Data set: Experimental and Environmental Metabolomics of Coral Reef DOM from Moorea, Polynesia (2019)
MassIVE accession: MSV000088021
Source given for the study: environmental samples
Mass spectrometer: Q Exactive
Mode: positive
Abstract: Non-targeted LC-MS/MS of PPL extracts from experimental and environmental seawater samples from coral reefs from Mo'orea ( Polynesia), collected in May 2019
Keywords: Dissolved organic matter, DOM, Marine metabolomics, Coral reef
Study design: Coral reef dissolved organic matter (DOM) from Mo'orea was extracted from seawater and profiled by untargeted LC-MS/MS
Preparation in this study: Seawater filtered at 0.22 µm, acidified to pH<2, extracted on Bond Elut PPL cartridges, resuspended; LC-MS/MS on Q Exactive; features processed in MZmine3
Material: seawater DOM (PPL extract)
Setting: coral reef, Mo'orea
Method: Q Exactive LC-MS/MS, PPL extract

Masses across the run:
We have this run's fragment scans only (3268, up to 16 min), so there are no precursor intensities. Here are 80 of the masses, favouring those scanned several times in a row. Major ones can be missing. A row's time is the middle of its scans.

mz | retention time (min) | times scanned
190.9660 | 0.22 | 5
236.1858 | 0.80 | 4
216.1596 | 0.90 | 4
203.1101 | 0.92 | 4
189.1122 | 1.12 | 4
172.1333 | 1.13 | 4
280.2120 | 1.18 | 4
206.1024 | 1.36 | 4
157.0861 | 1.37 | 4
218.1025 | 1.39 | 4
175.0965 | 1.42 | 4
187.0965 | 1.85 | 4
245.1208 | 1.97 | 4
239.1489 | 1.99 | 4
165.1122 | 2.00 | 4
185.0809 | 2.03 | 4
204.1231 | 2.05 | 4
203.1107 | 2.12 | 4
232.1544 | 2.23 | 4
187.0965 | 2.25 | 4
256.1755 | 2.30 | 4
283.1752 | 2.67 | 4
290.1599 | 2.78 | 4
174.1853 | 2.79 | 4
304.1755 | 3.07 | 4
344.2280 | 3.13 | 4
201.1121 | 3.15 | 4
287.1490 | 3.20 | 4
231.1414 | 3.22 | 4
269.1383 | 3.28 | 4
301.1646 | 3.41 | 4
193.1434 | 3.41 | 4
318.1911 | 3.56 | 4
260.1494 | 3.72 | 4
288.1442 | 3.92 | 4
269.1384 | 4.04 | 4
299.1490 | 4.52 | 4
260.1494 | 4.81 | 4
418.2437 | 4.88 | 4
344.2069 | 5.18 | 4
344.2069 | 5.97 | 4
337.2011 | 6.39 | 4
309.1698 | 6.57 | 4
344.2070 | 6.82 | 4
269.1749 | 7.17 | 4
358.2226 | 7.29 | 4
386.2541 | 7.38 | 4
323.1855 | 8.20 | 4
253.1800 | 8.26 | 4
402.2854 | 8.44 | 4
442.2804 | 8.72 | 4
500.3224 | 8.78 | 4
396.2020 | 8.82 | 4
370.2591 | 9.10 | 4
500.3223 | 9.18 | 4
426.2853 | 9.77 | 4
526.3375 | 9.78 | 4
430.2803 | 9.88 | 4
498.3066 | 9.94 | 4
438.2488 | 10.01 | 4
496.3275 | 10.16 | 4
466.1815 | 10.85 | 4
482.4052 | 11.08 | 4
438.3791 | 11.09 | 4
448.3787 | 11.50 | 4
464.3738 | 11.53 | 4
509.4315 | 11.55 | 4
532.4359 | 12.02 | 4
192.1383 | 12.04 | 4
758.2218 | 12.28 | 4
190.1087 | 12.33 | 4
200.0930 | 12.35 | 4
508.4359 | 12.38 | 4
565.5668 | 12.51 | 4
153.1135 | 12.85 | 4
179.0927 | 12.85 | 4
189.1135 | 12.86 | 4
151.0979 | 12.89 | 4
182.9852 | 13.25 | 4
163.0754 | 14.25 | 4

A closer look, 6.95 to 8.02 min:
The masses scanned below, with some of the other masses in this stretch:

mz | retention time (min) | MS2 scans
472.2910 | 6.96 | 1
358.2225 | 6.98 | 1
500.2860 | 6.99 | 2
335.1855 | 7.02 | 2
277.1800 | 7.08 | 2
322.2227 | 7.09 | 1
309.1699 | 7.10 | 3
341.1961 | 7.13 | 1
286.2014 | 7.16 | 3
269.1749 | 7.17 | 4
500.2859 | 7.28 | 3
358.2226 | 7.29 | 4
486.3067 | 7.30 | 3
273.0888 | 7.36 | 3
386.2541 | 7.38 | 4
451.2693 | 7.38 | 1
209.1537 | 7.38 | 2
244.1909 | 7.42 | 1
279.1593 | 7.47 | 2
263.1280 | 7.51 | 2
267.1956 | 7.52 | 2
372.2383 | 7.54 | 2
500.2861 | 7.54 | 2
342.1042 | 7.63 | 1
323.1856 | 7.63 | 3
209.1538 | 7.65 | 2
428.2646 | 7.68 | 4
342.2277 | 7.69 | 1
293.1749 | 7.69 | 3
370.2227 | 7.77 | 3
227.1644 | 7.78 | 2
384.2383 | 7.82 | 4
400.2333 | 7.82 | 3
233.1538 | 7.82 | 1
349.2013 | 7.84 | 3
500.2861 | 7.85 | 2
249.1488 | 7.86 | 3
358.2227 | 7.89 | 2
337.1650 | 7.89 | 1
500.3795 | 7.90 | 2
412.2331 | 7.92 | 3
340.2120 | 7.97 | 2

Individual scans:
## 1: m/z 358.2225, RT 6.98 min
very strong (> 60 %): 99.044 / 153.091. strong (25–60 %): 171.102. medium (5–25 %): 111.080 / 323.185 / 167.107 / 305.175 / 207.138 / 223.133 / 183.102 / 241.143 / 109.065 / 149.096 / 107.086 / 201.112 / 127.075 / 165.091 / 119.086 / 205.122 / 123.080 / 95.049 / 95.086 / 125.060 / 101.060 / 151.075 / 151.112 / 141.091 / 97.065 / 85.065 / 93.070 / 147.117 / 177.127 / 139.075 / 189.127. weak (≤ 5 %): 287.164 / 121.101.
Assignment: Likely formula C18H28O6 ([M+NH4]+, ion C18H32NO6+). A better scan would help confirm this.
Peaks: 85.065 = C5H9O+; 93.070 = C7H9+; 95.049 = C6H7O+; 95.086 = C7H11+; 97.065 = C6H9O+; 99.044 = C5H7O2+; 101.060 = C5H9O2+; 107.086 = C8H11+; 109.065 = C7H9O+; 111.080 = C7H11O+; 119.086 = C9H11+; 139.075 = C8H11O2+; 141.091 = C8H13O2+; 147.117 = C11H15+; 151.075 = C9H11O2+; 151.112 = C10H15O+; 171.102 = C9H15O3+; 177.127 = C12H17O+; 183.102 = C10H15O3+; 189.127 = C13H17O+; 201.112 = C10H17O4+; 207.138 = C13H19O2+; 223.133 = C13H19O3+; 241.143 = C13H21O4+; 287.164 = C18H23O3+; 305.175 = C18H25O4+ (2 H2O + NH3 lost); 323.185 = C18H27O5+ (H2O + NH3 lost)

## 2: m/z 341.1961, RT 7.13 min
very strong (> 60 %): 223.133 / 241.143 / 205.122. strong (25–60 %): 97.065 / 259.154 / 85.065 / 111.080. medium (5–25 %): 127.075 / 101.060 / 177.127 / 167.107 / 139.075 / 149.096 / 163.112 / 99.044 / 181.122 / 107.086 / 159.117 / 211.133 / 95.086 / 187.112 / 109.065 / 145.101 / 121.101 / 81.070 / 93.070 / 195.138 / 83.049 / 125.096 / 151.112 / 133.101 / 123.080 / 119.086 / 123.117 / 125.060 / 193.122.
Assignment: Likely formula C18H28O6 ([M+H]+, ion C18H29O6+).
Peaks: 81.070 = C6H9+; 83.049 = C5H7O+; 85.065 = C5H9O+; 93.070 = C7H9+; 95.086 = C7H11+; 97.065 = C6H9O+; 99.044 = C5H7O2+; 101.060 = C5H9O2+; 107.086 = C8H11+; 109.065 = C7H9O+; 111.080 = C7H11O+; 119.086 = C9H11+; 123.117 = C9H15+; 139.075 = C8H11O2+; 145.101 = C11H13+; 151.112 = C10H15O+; 159.117 = C12H15+; 163.112 = C11H15O+; 177.127 = C12H17O+; 181.122 = C11H17O2+; 187.112 = C13H15O+; 193.122 = C12H17O2+; 195.138 = C12H19O2+; 205.122 = C13H17O2+; 211.133 = C12H19O3+; 223.133 = C13H19O3+; 241.143 = C13H21O4+; 259.154 = C13H23O5+ (C5H6O lost)

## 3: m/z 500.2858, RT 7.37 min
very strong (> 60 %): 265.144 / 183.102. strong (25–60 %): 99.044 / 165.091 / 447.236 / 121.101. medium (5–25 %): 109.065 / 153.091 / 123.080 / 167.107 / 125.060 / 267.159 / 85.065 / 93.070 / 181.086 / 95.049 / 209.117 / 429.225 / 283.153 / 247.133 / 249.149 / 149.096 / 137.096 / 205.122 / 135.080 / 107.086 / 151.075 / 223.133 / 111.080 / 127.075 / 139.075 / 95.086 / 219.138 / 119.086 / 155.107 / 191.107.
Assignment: Likely formula C25H38O9 ([M+NH4]+, ion C25H42NO9+).
Peaks: 85.065 = C5H9O+; 93.070 = C7H9+; 95.049 = C6H7O+; 95.086 = C7H11+; 99.044 = C5H7O2+; 107.086 = C8H11+; 109.065 = C7H9O+; 111.080 = C7H11O+; 119.086 = C9H11+; 139.075 = C8H11O2+; 151.075 = C9H11O2+; 155.107 = C9H15O2+; 181.086 = C10H13O3+; 183.102 = C10H15O3+; 191.107 = C12H15O2+; 205.122 = C13H17O2+; 209.117 = C12H17O3+; 219.138 = C14H19O2+; 223.133 = C13H19O3+; 247.133 = C15H19O3+; 249.149 = C15H21O3+; 265.144 = C15H21O4+; 267.159 = C15H23O4+; 283.153 = C15H23O5+

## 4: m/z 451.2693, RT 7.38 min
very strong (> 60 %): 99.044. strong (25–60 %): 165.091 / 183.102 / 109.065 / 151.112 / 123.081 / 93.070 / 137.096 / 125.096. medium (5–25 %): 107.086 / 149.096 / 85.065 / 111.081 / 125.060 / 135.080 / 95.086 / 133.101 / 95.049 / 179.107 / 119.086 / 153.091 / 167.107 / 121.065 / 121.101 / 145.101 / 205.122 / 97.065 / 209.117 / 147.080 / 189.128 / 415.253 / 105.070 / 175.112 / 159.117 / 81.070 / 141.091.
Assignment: Formula candidates: C25H39O7+, score 0.87. If right, neutral C25H38O7, [M+H]+. Under C25H39O7+: assigned product ions: 209.117 C12H17O3+, 205.122 C13H17O2+, 189.128 C13H17O+, 183.102 C10H15O3+, 179.107 C11H15O2+, 175.112 C12H15O+, 159.117 C12H15+, 151.112 C10H15O+, 147.080 C10H11O+, 145.101 C11H13+, 141.091 C8H13O2+, 119.086 C9H11+, 111.081 C7H11O+, 109.065 C7H9O+, 107.086 C8H11+, 105.070 C8H9+, 99.044 C5H7O2+, 97.065 C6H9O+, 95.086 C7H11+, 95.049 C6H7O+, 93.070 C7H9+, 85.065 C5H9O+, 81.070 C6H9+. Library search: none. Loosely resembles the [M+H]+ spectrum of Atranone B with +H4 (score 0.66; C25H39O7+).

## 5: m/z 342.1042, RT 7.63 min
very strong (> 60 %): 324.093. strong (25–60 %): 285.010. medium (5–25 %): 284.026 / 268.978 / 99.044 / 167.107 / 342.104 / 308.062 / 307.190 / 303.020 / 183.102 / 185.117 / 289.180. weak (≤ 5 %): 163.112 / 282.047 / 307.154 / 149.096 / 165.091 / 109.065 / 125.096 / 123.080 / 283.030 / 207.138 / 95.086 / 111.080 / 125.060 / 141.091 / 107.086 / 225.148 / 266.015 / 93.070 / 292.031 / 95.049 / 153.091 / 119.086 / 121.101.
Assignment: Formula C12H15N5O7 ([M+H]+), rings plus double bonds: 8. No structure assigned.
Peaks: 99.044 = C5H7O2+; 284.026 = C8H6N5O7+ (C4H10 lost); 308.062 = C11H10N5O6+; 324.093 = C12H14N5O6+ (H2O lost); 342.104 = precursor

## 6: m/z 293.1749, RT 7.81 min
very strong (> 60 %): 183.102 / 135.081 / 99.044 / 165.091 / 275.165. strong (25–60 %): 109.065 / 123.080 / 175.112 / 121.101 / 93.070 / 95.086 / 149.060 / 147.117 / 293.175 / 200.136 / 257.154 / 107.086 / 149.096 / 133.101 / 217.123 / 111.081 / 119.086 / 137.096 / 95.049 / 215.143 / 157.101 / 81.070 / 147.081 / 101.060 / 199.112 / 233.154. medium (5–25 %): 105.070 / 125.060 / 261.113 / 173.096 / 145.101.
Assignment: The ion is C17H25O4+.
Peaks: 81.070 = C6H9+; 93.070 = C7H9+; 95.049 = C6H7O+; 95.086 = C7H11+; 99.044 = C5H7O2+; 101.060 = C5H9O2+; 105.070 = C8H9+; 107.086 = C8H11+; 109.065 = C7H9O+; 111.081 = C7H11O+; 119.086 = C9H11+; 145.101 = C11H13+; 147.081 = C10H11O+; 147.117 = C11H15+; 149.060 = C9H9O2+; 157.101 = C12H13+; 173.096 = C12H13O+; 175.112 = C12H15O+; 183.102 = C10H15O3+; 199.112 = C14H15O+; 215.143 = C15H19O+ (C2H6O3 lost); 217.123 = C14H17O2+ (C3H8O2 lost); 233.154 = C15H21O2+ (C2H4O2 lost); 257.154 = C17H21O2+ (2 H2O lost); 275.165 = C17H23O3+ (H2O lost); 293.175 = precursor

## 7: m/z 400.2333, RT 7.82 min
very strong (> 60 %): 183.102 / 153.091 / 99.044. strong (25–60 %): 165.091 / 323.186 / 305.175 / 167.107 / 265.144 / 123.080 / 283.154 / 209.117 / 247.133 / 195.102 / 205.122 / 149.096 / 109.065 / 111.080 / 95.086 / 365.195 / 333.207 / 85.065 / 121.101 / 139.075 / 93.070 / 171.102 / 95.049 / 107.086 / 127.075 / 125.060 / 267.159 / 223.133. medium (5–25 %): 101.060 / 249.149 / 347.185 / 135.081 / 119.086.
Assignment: Likely formula C20H30O7 ([M+NH4]+, ion C20H34NO7+).
Peaks: 85.065 = C5H9O+; 93.070 = C7H9+; 95.049 = C6H7O+; 95.086 = C7H11+; 99.044 = C5H7O2+; 101.060 = C5H9O2+; 107.086 = C8H11+; 109.065 = C7H9O+; 111.080 = C7H11O+; 119.086 = C9H11+; 139.075 = C8H11O2+; 171.102 = C9H15O3+; 183.102 = C10H15O3+; 195.102 = C11H15O3+; 205.122 = C13H17O2+; 209.117 = C12H17O3+; 223.133 = C13H19O3+; 249.149 = C15H21O3+; 265.144 = C15H21O4+; 267.159 = C15H23O4+; 283.154 = C15H23O5+; 305.175 = C18H25O4+; 323.186 = C18H27O5+ (C2H7NO2 lost); 347.185 = C20H27O5+ (2 H2O + NH3 lost); 365.195 = C20H29O6+ (H2O + NH3 lost)

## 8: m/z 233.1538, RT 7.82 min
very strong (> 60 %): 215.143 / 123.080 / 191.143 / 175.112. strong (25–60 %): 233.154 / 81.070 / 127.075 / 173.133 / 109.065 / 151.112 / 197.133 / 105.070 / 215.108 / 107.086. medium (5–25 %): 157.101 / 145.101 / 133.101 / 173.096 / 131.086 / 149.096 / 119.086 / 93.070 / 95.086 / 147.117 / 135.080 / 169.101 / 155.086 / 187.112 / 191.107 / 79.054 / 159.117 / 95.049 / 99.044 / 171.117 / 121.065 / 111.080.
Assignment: The ion is C15H21O2+.
Peaks: 79.054 = C6H7+; 81.070 = C6H9+; 93.070 = C7H9+; 95.049 = C6H7O+; 95.086 = C7H11+; 99.044 = C5H7O2+; 105.070 = C8H9+; 107.086 = C8H11+; 109.065 = C7H9O+; 111.080 = C7H11O+; 119.086 = C9H11+; 131.086 = C10H11+; 145.101 = C11H13+ (C4H8O2 lost); 147.117 = C11H15+ (C4H6O2 lost); 151.112 = C10H15O+ (C5H6O lost); 155.086 = C12H11+; 157.101 = C12H13+ (C3H8O2 lost); 159.117 = C12H15+ (C3H6O2 lost); 169.101 = C13H13+; 171.117 = C13H15+ (C2H6O2 lost); 173.096 = C12H13O+ (C3H8O lost); 173.133 = C13H17+ (C2H4O2 lost); 175.112 = C12H15O+ (C3H6O lost); 187.112 = C13H15O+ (C2H6O lost); 191.107 = C12H15O2+ (C3H6 lost); 191.143 = C13H19O+ (C2H2O lost); 197.133 = C15H17+ (2 H2O lost); 215.143 = C15H19O+ (H2O lost); 233.154 = precursor

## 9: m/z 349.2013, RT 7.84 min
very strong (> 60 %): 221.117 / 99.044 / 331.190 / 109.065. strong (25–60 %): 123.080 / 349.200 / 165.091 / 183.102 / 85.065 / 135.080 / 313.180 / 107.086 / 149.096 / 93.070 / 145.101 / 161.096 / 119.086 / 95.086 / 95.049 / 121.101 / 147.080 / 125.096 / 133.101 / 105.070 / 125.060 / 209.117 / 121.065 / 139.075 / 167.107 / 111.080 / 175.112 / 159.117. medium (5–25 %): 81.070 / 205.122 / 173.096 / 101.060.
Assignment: The ion is C20H29O5+.
Peaks: 81.070 = C6H9+; 85.065 = C5H9O+; 93.070 = C7H9+; 95.049 = C6H7O+; 95.086 = C7H11+; 99.044 = C5H7O2+; 101.060 = C5H9O2+; 105.070 = C8H9+; 107.086 = C8H11+; 109.065 = C7H9O+; 111.080 = C7H11O+; 119.086 = C9H11+; 139.075 = C8H11O2+; 145.101 = C11H13+; 147.080 = C10H11O+; 159.117 = C12H15+; 161.096 = C11H13O+; 173.096 = C12H13O+; 175.112 = C12H15O+; 183.102 = C10H15O3+; 205.122 = C13H17O2+; 209.117 = C12H17O3+; 221.117 = C13H17O3+; 313.180 = C20H25O3+ (2 H2O lost); 331.190 = C20H27O4+ (H2O lost); 349.200 = precursor

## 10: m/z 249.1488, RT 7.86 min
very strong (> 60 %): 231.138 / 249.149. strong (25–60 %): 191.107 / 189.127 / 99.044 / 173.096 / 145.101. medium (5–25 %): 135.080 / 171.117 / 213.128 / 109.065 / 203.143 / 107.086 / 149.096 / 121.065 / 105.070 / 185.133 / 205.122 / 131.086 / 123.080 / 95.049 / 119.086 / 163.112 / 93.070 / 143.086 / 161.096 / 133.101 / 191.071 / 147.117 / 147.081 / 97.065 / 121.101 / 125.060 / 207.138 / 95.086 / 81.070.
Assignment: The ion is C15H21O3+.
Peaks: 81.070 = C6H9+; 93.070 = C7H9+; 95.049 = C6H7O+; 95.086 = C7H11+; 97.065 = C6H9O+; 99.044 = C5H7O2+; 105.070 = C8H9+; 107.086 = C8H11+; 109.065 = C7H9O+; 119.086 = C9H11+; 131.086 = C10H11+; 143.086 = C11H11+; 145.101 = C11H13+; 147.081 = C10H11O+; 147.117 = C11H15+; 161.096 = C11H13O+ (C4H8O2 lost); 163.112 = C11H15O+ (C4H6O2 lost); 171.117 = C13H15+ (C2H6O3 lost); 173.096 = C12H13O+ (C3H8O2 lost); 185.133 = C14H17+ (CH2O2 + H2O lost); 189.127 = C13H17O+ (C2H4O2 lost); 191.071 = C11H11O3+ (C4H10 lost); 191.107 = C12H15O2+ (C3H6O lost); 203.143 = C14H19O+ (CH2O2 lost); 205.122 = C13H17O2+ (C2H4O lost); 207.138 = C13H19O2+ (C2H2O lost); 213.128 = C15H17O+ (2 H2O lost); 231.138 = C15H19O2+ (H2O lost); 249.149 = precursor

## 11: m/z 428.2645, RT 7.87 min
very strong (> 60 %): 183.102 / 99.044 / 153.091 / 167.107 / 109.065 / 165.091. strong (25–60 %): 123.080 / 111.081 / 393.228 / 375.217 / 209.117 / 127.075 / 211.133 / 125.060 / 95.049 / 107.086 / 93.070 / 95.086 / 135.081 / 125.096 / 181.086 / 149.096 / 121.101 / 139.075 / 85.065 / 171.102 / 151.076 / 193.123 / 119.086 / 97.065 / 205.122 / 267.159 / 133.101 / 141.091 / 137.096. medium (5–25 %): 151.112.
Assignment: The ion is C22H38NO7+.
Peaks: 85.065 = C5H9O+; 93.070 = C7H9+; 95.049 = C6H7O+; 95.086 = C7H11+; 97.065 = C6H9O+; 99.044 = C5H7O2+; 107.086 = C8H11+; 109.065 = C7H9O+; 111.081 = C7H11O+; 119.086 = C9H11+; 139.075 = C8H11O2+; 141.091 = C8H13O2+; 151.076 = C9H11O2+; 151.112 = C10H15O+; 171.102 = C9H15O3+; 181.086 = C10H13O3+; 183.102 = C10H15O3+; 193.123 = C12H17O2+; 205.122 = C13H17O2+; 209.117 = C12H17O3+; 211.133 = C12H19O3+; 267.159 = C15H23O4+; 375.217 = C22H31O5+ (2 H2O + NH3 lost); 393.228 = C22H33O6+ (H2O + NH3 lost)

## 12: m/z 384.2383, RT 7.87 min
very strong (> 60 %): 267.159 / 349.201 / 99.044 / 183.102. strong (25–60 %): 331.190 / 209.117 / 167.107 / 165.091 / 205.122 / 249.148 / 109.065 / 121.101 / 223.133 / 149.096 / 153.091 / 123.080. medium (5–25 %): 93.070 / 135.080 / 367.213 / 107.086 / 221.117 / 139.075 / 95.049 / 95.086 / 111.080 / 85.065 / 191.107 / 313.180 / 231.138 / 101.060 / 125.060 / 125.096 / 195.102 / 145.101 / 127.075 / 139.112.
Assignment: Likely formula C20H30O6 ([M+NH4]+, ion C20H34NO6+).
Peaks: 85.065 = C5H9O+; 93.070 = C7H9+; 95.049 = C6H7O+; 95.086 = C7H11+; 99.044 = C5H7O2+; 101.060 = C5H9O2+; 107.086 = C8H11+; 109.065 = C7H9O+; 111.080 = C7H11O+; 139.075 = C8H11O2+; 139.112 = C9H15O+; 145.101 = C11H13+; 183.102 = C10H15O3+; 191.107 = C12H15O2+; 195.102 = C11H15O3+; 205.122 = C13H17O2+; 209.117 = C12H17O3+; 221.117 = C13H17O3+; 223.133 = C13H19O3+; 249.148 = C15H21O3+; 267.159 = C15H23O4+; 313.180 = C20H25O3+; 331.190 = C20H27O4+ (2 H2O + NH3 lost); 349.201 = C20H29O5+ (H2O + NH3 lost)

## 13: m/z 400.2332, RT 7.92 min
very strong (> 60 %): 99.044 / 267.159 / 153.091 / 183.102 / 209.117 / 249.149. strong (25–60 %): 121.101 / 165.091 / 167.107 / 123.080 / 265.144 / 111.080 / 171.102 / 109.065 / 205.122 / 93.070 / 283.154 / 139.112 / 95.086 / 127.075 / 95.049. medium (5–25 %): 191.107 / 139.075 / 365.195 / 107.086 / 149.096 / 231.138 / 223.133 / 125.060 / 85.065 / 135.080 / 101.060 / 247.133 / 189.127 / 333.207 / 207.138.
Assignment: Likely formula C20H30O7 ([M+NH4]+, ion C20H34NO7+).
Peaks: 85.065 = C5H9O+; 93.070 = C7H9+; 95.049 = C6H7O+; 95.086 = C7H11+; 99.044 = C5H7O2+; 101.060 = C5H9O2+; 107.086 = C8H11+; 109.065 = C7H9O+; 111.080 = C7H11O+; 139.075 = C8H11O2+; 139.112 = C9H15O+; 171.102 = C9H15O3+; 183.102 = C10H15O3+; 189.127 = C13H17O+; 191.107 = C12H15O2+; 205.122 = C13H17O2+; 207.138 = C13H19O2+; 209.117 = C12H17O3+; 223.133 = C13H19O3+; 249.149 = C15H21O3+; 265.144 = C15H21O4+; 267.159 = C15H23O4+; 283.154 = C15H23O5+; 365.195 = C20H29O6+ (H2O + NH3 lost)

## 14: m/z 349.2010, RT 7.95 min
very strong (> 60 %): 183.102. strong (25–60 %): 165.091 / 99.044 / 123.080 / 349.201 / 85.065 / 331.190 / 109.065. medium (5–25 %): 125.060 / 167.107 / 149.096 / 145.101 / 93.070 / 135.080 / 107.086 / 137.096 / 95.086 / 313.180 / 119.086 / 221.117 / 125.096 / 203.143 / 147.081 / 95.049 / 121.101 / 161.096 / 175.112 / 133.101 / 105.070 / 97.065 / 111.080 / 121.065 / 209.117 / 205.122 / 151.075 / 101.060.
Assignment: The ion is C20H29O5+.
Peaks: 85.065 = C5H9O+; 93.070 = C7H9+; 95.049 = C6H7O+; 95.086 = C7H11+; 97.065 = C6H9O+; 99.044 = C5H7O2+; 101.060 = C5H9O2+; 105.070 = C8H9+; 107.086 = C8H11+; 109.065 = C7H9O+; 111.080 = C7H11O+; 119.086 = C9H11+; 145.101 = C11H13+; 147.081 = C10H11O+; 151.075 = C9H11O2+; 161.096 = C11H13O+; 175.112 = C12H15O+; 183.102 = C10H15O3+; 203.143 = C14H19O+; 205.122 = C13H17O2+; 209.117 = C12H17O3+; 221.117 = C13H17O3+; 313.180 = C20H25O3+ (2 H2O lost); 331.190 = C20H27O4+ (H2O lost); 349.201 = precursor

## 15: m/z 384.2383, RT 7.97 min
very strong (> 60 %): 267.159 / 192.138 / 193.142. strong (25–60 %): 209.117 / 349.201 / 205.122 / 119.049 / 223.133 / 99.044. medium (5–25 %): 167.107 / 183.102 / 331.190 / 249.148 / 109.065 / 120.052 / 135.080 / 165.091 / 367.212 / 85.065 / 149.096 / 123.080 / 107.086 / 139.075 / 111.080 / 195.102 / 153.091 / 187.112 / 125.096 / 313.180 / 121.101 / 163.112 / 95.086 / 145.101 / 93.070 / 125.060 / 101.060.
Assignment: The ion is C20H34NO6+.
Peaks: 85.065 = C5H9O+; 93.070 = C7H9+; 95.086 = C7H11+; 99.044 = C5H7O2+; 101.060 = C5H9O2+; 107.086 = C8H11+; 109.065 = C7H9O+; 111.080 = C7H11O+; 119.049 = C8H7O+; 139.075 = C8H11O2+; 145.101 = C11H13+; 163.112 = C11H15O+; 183.102 = C10H15O3+; 187.112 = C13H15O+; 192.138 = C12H18NO+; 195.102 = C11H15O3+; 205.122 = C13H17O2+; 209.117 = C12H17O3+; 223.133 = C13H19O3+; 249.148 = C15H21O3+; 267.159 = C15H23O4+; 313.180 = C20H25O3+; 331.190 = C20H27O4+ (2 H2O + NH3 lost); 349.201 = C20H29O5+ (H2O + NH3 lost); 367.212 = C20H31O6+ (NH3 lost)

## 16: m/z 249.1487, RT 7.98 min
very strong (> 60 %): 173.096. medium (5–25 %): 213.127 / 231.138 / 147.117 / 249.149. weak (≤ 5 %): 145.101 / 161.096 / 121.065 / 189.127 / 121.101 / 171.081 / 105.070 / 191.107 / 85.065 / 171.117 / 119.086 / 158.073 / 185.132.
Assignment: The ion is C15H21O3+.
Peaks: 145.101 = C11H13+; 147.117 = C11H15+; 161.096 = C11H13O+ (C4H8O2 lost); 173.096 = C12H13O+ (C3H8O2 lost); 213.127 = C15H17O+ (2 H2O lost); 231.138 = C15H19O2+ (H2O lost); 249.149 = precursor

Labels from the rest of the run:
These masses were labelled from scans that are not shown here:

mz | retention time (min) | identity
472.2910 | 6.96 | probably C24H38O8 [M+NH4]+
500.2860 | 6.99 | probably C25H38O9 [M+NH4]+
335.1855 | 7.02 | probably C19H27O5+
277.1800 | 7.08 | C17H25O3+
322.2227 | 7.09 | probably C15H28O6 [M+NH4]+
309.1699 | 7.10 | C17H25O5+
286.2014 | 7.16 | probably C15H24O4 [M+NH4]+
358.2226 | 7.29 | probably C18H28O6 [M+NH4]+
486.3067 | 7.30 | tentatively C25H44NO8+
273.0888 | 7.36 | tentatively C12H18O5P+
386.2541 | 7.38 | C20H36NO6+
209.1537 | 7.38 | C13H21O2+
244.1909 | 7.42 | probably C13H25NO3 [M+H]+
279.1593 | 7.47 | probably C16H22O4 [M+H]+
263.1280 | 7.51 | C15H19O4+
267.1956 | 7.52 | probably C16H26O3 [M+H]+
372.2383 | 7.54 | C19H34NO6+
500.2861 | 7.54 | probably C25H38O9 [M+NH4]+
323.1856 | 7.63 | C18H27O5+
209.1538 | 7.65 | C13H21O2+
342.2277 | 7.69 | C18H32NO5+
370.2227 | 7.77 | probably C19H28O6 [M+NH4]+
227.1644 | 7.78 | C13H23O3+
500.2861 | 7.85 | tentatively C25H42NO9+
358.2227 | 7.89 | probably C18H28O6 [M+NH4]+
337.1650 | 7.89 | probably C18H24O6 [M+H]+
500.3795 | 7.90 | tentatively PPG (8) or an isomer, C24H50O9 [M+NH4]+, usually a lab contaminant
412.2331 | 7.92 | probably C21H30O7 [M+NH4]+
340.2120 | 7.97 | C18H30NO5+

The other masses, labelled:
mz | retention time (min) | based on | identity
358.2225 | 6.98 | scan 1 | probably C18H28O6 [M+NH4]+
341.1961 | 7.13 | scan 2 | probably C18H28O6 [M+H]+
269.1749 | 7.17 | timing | probably [M+H]+ of the molecule that gives 286.2014 (C15H24O4)
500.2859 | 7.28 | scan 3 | probably C25H38O9 [M+NH4]+
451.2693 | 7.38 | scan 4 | unknown
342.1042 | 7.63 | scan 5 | probably C12H15N5O7 [M+H]+
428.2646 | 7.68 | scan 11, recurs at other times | C22H38NO7+ (perhaps background, or a peak's tail)
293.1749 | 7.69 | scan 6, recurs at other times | C17H25O4+ (perhaps background, or a peak's tail)
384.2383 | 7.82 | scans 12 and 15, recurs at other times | probably C20H30O6 [M+NH4]+ (perhaps background, or a peak's tail)
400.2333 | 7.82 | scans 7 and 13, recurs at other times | probably C20H30O7 [M+NH4]+ (perhaps background, or a peak's tail)
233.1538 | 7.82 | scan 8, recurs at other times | C15H21O2+ (perhaps background, or a peak's tail)
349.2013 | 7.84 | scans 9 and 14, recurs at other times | C20H29O5+ (perhaps background, or a peak's tail)
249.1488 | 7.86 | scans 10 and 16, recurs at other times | C15H21O3+ (perhaps background, or a peak's tail)

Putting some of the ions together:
- At 7.16 min, 2 masses probably come from one molecule, C15H24O4: 286.2014 [M+NH4]+ and 269.1749 [M+H]+.